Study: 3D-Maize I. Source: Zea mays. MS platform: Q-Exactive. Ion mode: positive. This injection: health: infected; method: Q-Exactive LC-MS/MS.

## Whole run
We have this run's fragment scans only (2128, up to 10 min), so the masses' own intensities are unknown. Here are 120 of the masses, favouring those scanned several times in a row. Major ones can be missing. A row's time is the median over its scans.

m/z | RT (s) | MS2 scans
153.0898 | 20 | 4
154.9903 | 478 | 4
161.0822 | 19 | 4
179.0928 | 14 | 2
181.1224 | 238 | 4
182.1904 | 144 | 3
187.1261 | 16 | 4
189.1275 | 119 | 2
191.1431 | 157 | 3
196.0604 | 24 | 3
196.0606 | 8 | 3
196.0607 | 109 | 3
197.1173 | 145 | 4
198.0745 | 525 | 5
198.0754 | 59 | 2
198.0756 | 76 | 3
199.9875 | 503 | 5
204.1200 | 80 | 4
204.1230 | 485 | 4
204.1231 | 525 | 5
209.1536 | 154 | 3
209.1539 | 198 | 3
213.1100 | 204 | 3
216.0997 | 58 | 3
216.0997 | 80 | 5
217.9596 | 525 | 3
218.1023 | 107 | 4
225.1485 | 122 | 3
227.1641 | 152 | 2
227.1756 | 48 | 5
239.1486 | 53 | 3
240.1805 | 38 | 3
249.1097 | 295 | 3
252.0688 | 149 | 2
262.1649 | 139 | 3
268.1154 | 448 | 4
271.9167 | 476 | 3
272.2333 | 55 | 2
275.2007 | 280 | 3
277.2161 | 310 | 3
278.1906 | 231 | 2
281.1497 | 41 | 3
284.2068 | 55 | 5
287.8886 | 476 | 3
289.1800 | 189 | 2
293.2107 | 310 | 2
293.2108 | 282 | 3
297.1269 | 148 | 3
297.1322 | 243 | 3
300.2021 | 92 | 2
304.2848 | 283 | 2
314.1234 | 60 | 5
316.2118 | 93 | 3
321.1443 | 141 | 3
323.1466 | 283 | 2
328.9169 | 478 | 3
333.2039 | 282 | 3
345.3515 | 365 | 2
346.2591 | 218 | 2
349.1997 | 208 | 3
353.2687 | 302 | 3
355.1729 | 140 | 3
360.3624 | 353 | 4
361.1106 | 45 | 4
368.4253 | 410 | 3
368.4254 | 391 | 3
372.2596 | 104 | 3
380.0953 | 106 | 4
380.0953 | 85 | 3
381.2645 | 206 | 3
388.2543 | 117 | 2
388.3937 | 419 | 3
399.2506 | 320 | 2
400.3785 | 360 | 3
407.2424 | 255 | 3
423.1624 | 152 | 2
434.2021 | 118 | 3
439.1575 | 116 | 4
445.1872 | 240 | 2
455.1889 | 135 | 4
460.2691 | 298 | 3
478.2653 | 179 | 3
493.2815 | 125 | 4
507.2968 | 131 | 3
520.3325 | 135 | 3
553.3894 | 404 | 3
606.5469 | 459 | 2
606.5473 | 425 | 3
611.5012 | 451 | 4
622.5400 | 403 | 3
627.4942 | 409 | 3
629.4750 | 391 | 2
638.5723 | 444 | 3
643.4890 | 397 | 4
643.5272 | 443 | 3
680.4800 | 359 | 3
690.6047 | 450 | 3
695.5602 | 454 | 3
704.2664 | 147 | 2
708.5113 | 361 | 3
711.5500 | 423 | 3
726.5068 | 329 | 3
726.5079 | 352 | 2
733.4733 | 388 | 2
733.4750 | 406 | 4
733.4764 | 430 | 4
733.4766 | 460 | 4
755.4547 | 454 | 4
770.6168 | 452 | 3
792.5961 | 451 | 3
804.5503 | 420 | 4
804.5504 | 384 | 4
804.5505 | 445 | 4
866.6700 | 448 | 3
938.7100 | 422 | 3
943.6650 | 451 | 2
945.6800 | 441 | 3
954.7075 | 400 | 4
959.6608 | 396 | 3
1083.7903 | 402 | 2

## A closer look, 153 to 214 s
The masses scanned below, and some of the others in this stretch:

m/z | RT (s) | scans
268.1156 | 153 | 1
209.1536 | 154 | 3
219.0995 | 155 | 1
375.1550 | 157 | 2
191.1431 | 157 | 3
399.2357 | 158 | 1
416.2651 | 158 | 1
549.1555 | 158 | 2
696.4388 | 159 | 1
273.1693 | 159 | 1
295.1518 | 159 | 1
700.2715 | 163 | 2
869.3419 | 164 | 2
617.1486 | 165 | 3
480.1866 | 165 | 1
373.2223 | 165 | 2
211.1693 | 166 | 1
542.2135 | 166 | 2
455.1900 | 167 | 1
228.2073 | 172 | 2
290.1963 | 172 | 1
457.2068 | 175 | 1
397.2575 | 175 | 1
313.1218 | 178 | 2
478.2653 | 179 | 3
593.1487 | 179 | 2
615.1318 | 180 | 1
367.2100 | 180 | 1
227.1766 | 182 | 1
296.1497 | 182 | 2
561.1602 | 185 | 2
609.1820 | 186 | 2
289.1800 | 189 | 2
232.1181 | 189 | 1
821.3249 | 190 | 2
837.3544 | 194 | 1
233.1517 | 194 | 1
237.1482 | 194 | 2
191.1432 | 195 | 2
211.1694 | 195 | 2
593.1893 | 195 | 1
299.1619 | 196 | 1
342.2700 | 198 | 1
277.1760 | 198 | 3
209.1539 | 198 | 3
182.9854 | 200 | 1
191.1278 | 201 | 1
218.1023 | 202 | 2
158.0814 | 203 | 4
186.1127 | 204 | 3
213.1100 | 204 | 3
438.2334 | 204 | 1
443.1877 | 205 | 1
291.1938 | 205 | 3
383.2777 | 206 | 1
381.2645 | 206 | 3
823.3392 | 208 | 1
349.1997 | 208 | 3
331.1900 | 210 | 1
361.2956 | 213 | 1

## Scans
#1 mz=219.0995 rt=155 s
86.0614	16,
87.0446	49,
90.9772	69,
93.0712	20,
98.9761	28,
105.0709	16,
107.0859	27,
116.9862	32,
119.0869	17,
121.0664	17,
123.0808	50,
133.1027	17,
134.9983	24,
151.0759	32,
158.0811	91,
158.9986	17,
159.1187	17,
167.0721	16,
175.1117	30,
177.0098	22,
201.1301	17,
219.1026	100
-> Fragments with one fitting formula: 107.0859 C8H11+, 105.0709 C8H9+, 87.0446 C4H7O2+.

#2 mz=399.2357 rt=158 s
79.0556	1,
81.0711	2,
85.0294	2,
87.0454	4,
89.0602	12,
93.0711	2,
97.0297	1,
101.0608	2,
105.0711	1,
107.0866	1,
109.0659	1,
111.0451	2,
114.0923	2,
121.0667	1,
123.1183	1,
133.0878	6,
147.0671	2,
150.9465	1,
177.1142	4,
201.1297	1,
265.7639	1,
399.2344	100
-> Fragments with one fitting formula: 114.0923 C6H12NO+, 111.0451 C6H7O2+, 109.0659 C7H9O+, 107.0866 C8H11+, 105.0711 C8H9+, 101.0608 C5H9O2+, 93.0711 C7H9+, 89.0602 C4H9O2+, 85.0294 C4H5O2+.

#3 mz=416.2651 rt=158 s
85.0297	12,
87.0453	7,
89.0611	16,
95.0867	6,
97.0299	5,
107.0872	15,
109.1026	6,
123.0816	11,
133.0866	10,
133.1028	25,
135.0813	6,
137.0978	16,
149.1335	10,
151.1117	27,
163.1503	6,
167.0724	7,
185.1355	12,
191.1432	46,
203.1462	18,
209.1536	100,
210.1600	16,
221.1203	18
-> Best ion formula, uncertain: C21H38NO7+. (p = 0.61).
Fragment ions: m/z 221.1203 C16H15N+•; m/z 209.1536 C13H21O2+; m/z 191.1432 C13H19O+; m/z 151.1117 C10H15O+; m/z 149.1335 C11H17+; m/z 135.0813 C9H11O+; m/z 133.0866 C6H13O3+; m/z 123.0816 C8H11O+; m/z 95.0867 C7H11+; m/z 87.0453 C4H7O2+

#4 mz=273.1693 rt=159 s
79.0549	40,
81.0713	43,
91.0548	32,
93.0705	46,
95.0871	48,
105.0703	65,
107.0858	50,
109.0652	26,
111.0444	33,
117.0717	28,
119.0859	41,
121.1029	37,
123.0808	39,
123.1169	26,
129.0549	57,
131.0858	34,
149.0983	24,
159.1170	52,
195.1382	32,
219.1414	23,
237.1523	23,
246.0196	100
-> Fragments with one fitting formula: 131.0858 C10H11+, 123.1169 C9H15+, 123.0808 C8H11O+, 119.0859 C9H11+, 109.0652 C7H9O+, 107.0858 C8H11+, 105.0703 C8H9+, 93.0705 C7H9+, 91.0548 C7H7+, 79.0549 C6H7+.

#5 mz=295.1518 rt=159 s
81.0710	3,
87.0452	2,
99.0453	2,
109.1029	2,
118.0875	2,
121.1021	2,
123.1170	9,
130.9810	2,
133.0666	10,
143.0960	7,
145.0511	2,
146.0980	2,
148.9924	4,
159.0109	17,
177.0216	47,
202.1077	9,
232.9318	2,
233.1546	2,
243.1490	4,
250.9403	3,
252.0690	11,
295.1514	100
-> Best ion formula, uncertain: C14H24NaO5+. Another ion of the same compound would help confirm this.

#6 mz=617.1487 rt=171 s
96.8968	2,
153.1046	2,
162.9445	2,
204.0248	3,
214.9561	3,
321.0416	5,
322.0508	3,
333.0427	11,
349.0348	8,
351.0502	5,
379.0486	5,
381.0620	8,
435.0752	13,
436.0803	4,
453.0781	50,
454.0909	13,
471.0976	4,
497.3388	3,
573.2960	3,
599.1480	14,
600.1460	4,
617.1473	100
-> Likely 2''-O-rhamnosylisoorietin, CC1OC(OC2C(c3c(O)cc4oc(-c5ccc(O)c(O)c5)cc(=O)c4c3O)OC(CO)C(O)C2O)C(O)C(O)C1O or a close isomer (C27H30O15, [M+Na]+). (p = 0.82).
Fragment ions: m/z 617.1473 precursor; m/z 454.0909 C21H19NaO10+•; m/z 453.0781 C21H18NaO10+ loss of C6H12O5; m/z 435.0752 C14H20NaO14+ loss of C13H10O; m/z 381.0620 C20H13O8+; m/z 379.0486 C11H16NaO13+; m/z 349.0348 C17H10NaO7+; m/z 333.0427 C10H14NaO11+
Candidates for C27H30O15 [M+Na]+, with the chance of each: 2''-O-rhamnosylisoorietin, CC1OC(OC2C(c3c(O)cc4oc(-c5ccc(O)c(O)c5)cc(=O)c4c3O)OC(CO)C(O)C2O)C(O)C(O)C1O 0.32; Orientin 2''-O-rhamnoside, CC1OC(OC2C(c3c(O)cc(O)c4c(=O)cc(-c5ccc(O)c(O)c5)oc34)OC(CO)C(O)C2O)C(O)C(O)C1O 0.04; other 0.64

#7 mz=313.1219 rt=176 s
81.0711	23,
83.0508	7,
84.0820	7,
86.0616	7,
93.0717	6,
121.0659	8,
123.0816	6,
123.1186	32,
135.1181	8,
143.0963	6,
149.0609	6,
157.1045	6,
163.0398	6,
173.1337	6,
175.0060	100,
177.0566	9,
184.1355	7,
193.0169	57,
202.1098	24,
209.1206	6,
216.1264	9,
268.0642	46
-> Neutral losses: C2H7N to 268.0642. Fragments with one fitting formula: 173.1337 C13H17+, 135.1181 C10H15+, 123.0816 C8H11O+, 121.0659 C8H9O+.

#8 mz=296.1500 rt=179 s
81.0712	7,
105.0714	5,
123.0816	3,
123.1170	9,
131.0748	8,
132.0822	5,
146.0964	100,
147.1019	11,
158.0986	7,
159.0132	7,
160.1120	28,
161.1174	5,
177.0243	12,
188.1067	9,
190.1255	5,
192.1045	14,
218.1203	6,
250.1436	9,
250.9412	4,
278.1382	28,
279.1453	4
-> Best ion formula, uncertain: C15H22NO5+. (p = 0.54).
Fragment ions: m/z 278.1382 C15H20NO4+ loss of H2O; m/z 250.1436 C14H20NO3+ loss of CH2O2; m/z 188.1067 C12H14NO+ loss of C3H8O4; m/z 160.1120 C11H14N+ loss of C4H8O5; m/z 146.0964 C10H12N+ loss of C5H10O5; m/z 132.0822 C9H10N+ loss of C6H12O5; m/z 123.1170 C9H15+ loss of C6H7NO5
Candidates for C15H21NO5 [M+H]+, with the chance of each: COCC(=O)N(c1c(C)cccc1CO)C(C)C(=O)OC 0.26; other 0.74

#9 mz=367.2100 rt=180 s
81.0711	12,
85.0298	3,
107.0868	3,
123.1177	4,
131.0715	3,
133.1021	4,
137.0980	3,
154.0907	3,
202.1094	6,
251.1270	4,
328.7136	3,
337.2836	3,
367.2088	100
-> Fragments with one fitting formula: 133.1021 C10H13+, 131.0715 C6H11O3+, 123.1177 C9H15+.

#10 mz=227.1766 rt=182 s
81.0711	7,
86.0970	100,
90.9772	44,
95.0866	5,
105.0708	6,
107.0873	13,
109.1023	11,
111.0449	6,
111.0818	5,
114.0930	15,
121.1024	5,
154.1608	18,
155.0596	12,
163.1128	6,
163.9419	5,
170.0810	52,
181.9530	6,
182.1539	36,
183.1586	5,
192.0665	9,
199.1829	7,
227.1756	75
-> Fragments with one fitting formula: 111.0449 C6H7O2+, 109.1023 C8H13+, 105.0708 C8H9+, 86.0970 C5H12N+.

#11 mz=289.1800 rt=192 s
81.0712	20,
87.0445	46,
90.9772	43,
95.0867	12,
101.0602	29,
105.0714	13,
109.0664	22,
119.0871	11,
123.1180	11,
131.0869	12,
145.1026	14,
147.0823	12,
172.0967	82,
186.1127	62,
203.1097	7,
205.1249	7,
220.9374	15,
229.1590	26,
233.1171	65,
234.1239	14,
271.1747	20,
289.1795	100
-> Best ion formula, uncertain: C18H25O3+.

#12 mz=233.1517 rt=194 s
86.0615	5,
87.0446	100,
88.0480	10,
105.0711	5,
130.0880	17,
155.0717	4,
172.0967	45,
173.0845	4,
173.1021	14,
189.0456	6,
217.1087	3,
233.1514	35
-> Ion C13H22NaO2+, likely [M+Na]+ of C13H22O2; structure open. Another ion of the same compound would help confirm this. (p = 0.76).
Fragment ions: m/z 233.1514 precursor; m/z 105.0711 C8H9+; m/z 87.0446 C4H7O2+ loss of C9H15Na

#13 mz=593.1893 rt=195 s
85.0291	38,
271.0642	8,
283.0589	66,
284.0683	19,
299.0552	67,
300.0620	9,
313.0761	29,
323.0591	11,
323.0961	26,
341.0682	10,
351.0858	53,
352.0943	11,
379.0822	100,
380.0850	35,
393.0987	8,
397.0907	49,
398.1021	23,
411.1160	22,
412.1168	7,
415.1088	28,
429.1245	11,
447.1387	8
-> Ion C28H33O14+, likely [M+H]+ of C28H32O14; structure open. (p = 0.97).
Fragment ions: m/z 429.1245 C15H25O14+ loss of C13H8; m/z 415.1088 C14H23O14+ loss of C14H10; m/z 411.1160 C15H23O13+ loss of C13H10O; m/z 398.1021 C21H18O8+•; m/z 352.0943 C20H16O6+•; m/z 351.0858 C20H15O6+; m/z 341.0682 C18H13O7+; m/z 313.0761 C10H17O11+; m/z 299.0552 C16H11O6+; m/z 284.0683 C16H12O5+•; m/z 85.0291 C4H5O2+

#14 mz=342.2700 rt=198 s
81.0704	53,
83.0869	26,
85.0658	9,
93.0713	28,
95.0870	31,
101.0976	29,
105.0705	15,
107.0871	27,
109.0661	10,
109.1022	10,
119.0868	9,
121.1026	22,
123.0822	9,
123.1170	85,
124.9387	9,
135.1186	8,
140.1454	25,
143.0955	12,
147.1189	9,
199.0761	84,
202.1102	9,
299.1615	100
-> Fragments with one fitting formula: 123.1170 C9H15+, 109.1022 C8H13+, 105.0705 C8H9+, 85.0658 C5H9O+, 81.0704 C6H9+.

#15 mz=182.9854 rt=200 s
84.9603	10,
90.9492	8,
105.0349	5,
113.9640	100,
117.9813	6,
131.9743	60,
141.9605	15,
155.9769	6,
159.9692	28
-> Likely inorganic or metal-containing ion. (p = 0.80)

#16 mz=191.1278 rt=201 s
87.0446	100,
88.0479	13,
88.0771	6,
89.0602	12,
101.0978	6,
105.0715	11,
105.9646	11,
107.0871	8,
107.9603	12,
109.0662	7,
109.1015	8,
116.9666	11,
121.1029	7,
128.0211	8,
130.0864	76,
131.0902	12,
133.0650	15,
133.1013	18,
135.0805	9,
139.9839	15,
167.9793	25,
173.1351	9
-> Ion C9H19O4+, likely [M+H]+ of C9H18O4; structure open. Much of the strong signal is not assigned to this ion.

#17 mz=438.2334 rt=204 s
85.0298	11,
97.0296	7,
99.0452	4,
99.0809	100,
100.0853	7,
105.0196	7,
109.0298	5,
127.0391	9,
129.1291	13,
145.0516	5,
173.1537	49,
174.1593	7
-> Best ion formula, uncertain: C19H36NO10+. Another ion of the same compound would help confirm this. (p = 0.54).
Fragment ions: m/z 173.1537 C10H21O2+; m/z 127.0391 C6H7O3+; m/z 99.0809 C6H11O+; m/z 99.0452 C5H7O2+; m/z 97.0296 C5H5O2+

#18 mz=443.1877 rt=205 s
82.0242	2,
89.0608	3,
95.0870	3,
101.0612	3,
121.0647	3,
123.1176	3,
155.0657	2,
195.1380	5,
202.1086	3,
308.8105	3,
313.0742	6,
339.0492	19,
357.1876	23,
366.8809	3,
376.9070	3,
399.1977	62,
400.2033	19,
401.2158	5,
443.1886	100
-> Best ion formula, uncertain: C19H32NaO10+. Another ion of the same compound would help confirm this.

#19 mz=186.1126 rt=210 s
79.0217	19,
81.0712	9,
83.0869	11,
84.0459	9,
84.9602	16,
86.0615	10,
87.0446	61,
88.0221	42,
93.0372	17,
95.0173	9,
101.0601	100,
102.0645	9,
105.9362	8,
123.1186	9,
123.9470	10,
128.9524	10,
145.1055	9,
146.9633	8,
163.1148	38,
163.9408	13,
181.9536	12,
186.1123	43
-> Best ion formula, uncertain: C9H16NO3+.

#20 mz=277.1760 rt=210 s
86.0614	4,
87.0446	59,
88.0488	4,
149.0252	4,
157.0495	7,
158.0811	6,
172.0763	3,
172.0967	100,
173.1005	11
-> Best ion formula, uncertain: C12H25N2O5+. (p = 0.90).
Fragment ions: m/z 172.0967 C8H14NO3+ loss of C4H11NO2; m/z 158.0811 C7H12NO3+ loss of C5H13NO2; m/z 87.0446 C4H7O2+ loss of C8H18N2O3

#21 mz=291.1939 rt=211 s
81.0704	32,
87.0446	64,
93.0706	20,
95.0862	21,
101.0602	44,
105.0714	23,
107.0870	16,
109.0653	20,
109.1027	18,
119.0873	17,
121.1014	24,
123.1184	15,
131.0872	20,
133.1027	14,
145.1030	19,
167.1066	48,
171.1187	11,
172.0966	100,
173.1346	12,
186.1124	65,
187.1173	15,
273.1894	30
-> Best ion formula, uncertain: C18H27O3+. Much of the strong signal is not assigned to this ion.

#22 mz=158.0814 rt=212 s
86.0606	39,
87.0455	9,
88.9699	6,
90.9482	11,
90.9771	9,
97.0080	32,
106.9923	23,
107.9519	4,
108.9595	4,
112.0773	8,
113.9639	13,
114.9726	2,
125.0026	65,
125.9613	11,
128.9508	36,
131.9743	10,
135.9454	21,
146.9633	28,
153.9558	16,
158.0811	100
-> The ion is C7H12NO3+. Another ion of the same compound would help confirm this. Much of the strong signal is not assigned to this ion.

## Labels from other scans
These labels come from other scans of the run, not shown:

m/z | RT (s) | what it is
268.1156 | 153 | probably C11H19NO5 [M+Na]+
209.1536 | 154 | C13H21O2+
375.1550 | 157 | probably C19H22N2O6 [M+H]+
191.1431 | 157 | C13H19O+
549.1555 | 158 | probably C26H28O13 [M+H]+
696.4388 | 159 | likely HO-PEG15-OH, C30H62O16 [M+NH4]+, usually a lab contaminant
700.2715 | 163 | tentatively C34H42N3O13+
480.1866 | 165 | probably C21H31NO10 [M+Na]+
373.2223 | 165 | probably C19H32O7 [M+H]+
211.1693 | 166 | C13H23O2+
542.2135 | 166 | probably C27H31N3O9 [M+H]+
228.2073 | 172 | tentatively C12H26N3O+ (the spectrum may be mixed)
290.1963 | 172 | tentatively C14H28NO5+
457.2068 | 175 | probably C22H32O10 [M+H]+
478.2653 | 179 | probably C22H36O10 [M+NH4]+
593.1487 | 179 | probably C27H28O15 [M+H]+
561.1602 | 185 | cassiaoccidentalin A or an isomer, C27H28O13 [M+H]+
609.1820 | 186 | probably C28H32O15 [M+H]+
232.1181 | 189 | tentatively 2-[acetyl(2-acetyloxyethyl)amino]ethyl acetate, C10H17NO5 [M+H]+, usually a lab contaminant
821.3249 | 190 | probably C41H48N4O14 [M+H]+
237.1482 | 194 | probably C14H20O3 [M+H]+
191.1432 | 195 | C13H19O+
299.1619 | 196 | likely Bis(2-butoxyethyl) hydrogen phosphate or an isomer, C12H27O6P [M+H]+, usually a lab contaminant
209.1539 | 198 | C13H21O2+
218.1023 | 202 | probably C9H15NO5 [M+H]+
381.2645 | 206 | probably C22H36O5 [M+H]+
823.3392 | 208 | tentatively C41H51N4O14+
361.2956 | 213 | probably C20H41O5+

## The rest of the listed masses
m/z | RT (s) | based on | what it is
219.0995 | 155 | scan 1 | no label
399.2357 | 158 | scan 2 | no label
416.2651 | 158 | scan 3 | tentatively C21H38NO7+
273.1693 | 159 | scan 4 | no label
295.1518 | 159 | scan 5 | tentatively C14H24NaO5+
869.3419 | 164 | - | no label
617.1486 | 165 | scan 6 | likely 2''-O-rhamnosylisoorietin or an isomer, C27H30O15 [M+Na]+
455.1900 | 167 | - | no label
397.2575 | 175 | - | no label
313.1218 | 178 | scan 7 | no label
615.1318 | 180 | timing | probably [M+Na]+ of the molecule that gives 593.1487 (C27H28O15)
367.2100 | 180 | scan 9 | no label
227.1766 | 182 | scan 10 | no label
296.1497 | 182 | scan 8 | tentatively C15H22NO5+
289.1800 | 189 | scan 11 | tentatively C18H25O3+
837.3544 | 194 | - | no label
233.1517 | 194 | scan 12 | probably C13H22O2 [M+Na]+
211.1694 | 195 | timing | probably [M+H]+ of the molecule that gives 233.1517 (C13H22O2)
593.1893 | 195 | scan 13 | probably C28H32O14 [M+H]+
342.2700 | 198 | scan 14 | no label
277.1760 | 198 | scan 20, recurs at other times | tentatively C12H25N2O5+ (perhaps background, or a peak's tail)
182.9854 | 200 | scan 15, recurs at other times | probably an inorganic or metal-containing ion (perhaps background, or a peak's tail)
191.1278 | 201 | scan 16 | probably C9H18O4 [M+H]+ (the spectrum may be mixed)
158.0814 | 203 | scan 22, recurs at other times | probably C7H12NO3+ (the spectrum may be mixed) (perhaps background, or a peak's tail)
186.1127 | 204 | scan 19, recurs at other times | tentatively C9H16NO3+ (perhaps background, or a peak's tail)
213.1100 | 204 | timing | probably [M+Na]+ of the molecule that gives 191.1278 (C9H18O4)
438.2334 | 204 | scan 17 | tentatively C19H36NO10+
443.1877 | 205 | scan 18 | tentatively C19H32NaO10+
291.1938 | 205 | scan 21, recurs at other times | tentatively C18H27O3+ (the spectrum may be mixed) (perhaps background, or a peak's tail)
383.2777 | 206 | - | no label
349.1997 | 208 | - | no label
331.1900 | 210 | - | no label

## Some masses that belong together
- At 179 s, 2 masses probably come from one molecule, C27H28O15: 593.1487 [M+H]+ and 615.1318 [M+Na]+.
- At 194 s, 2 masses probably come from one molecule, C13H22O2: 233.1517 [M+Na]+ and 211.1694 [M+H]+.
- At 201 s, 2 masses probably come from one molecule, C9H18O4: 191.1278 [M+H]+ and 213.1100 [M+Na]+.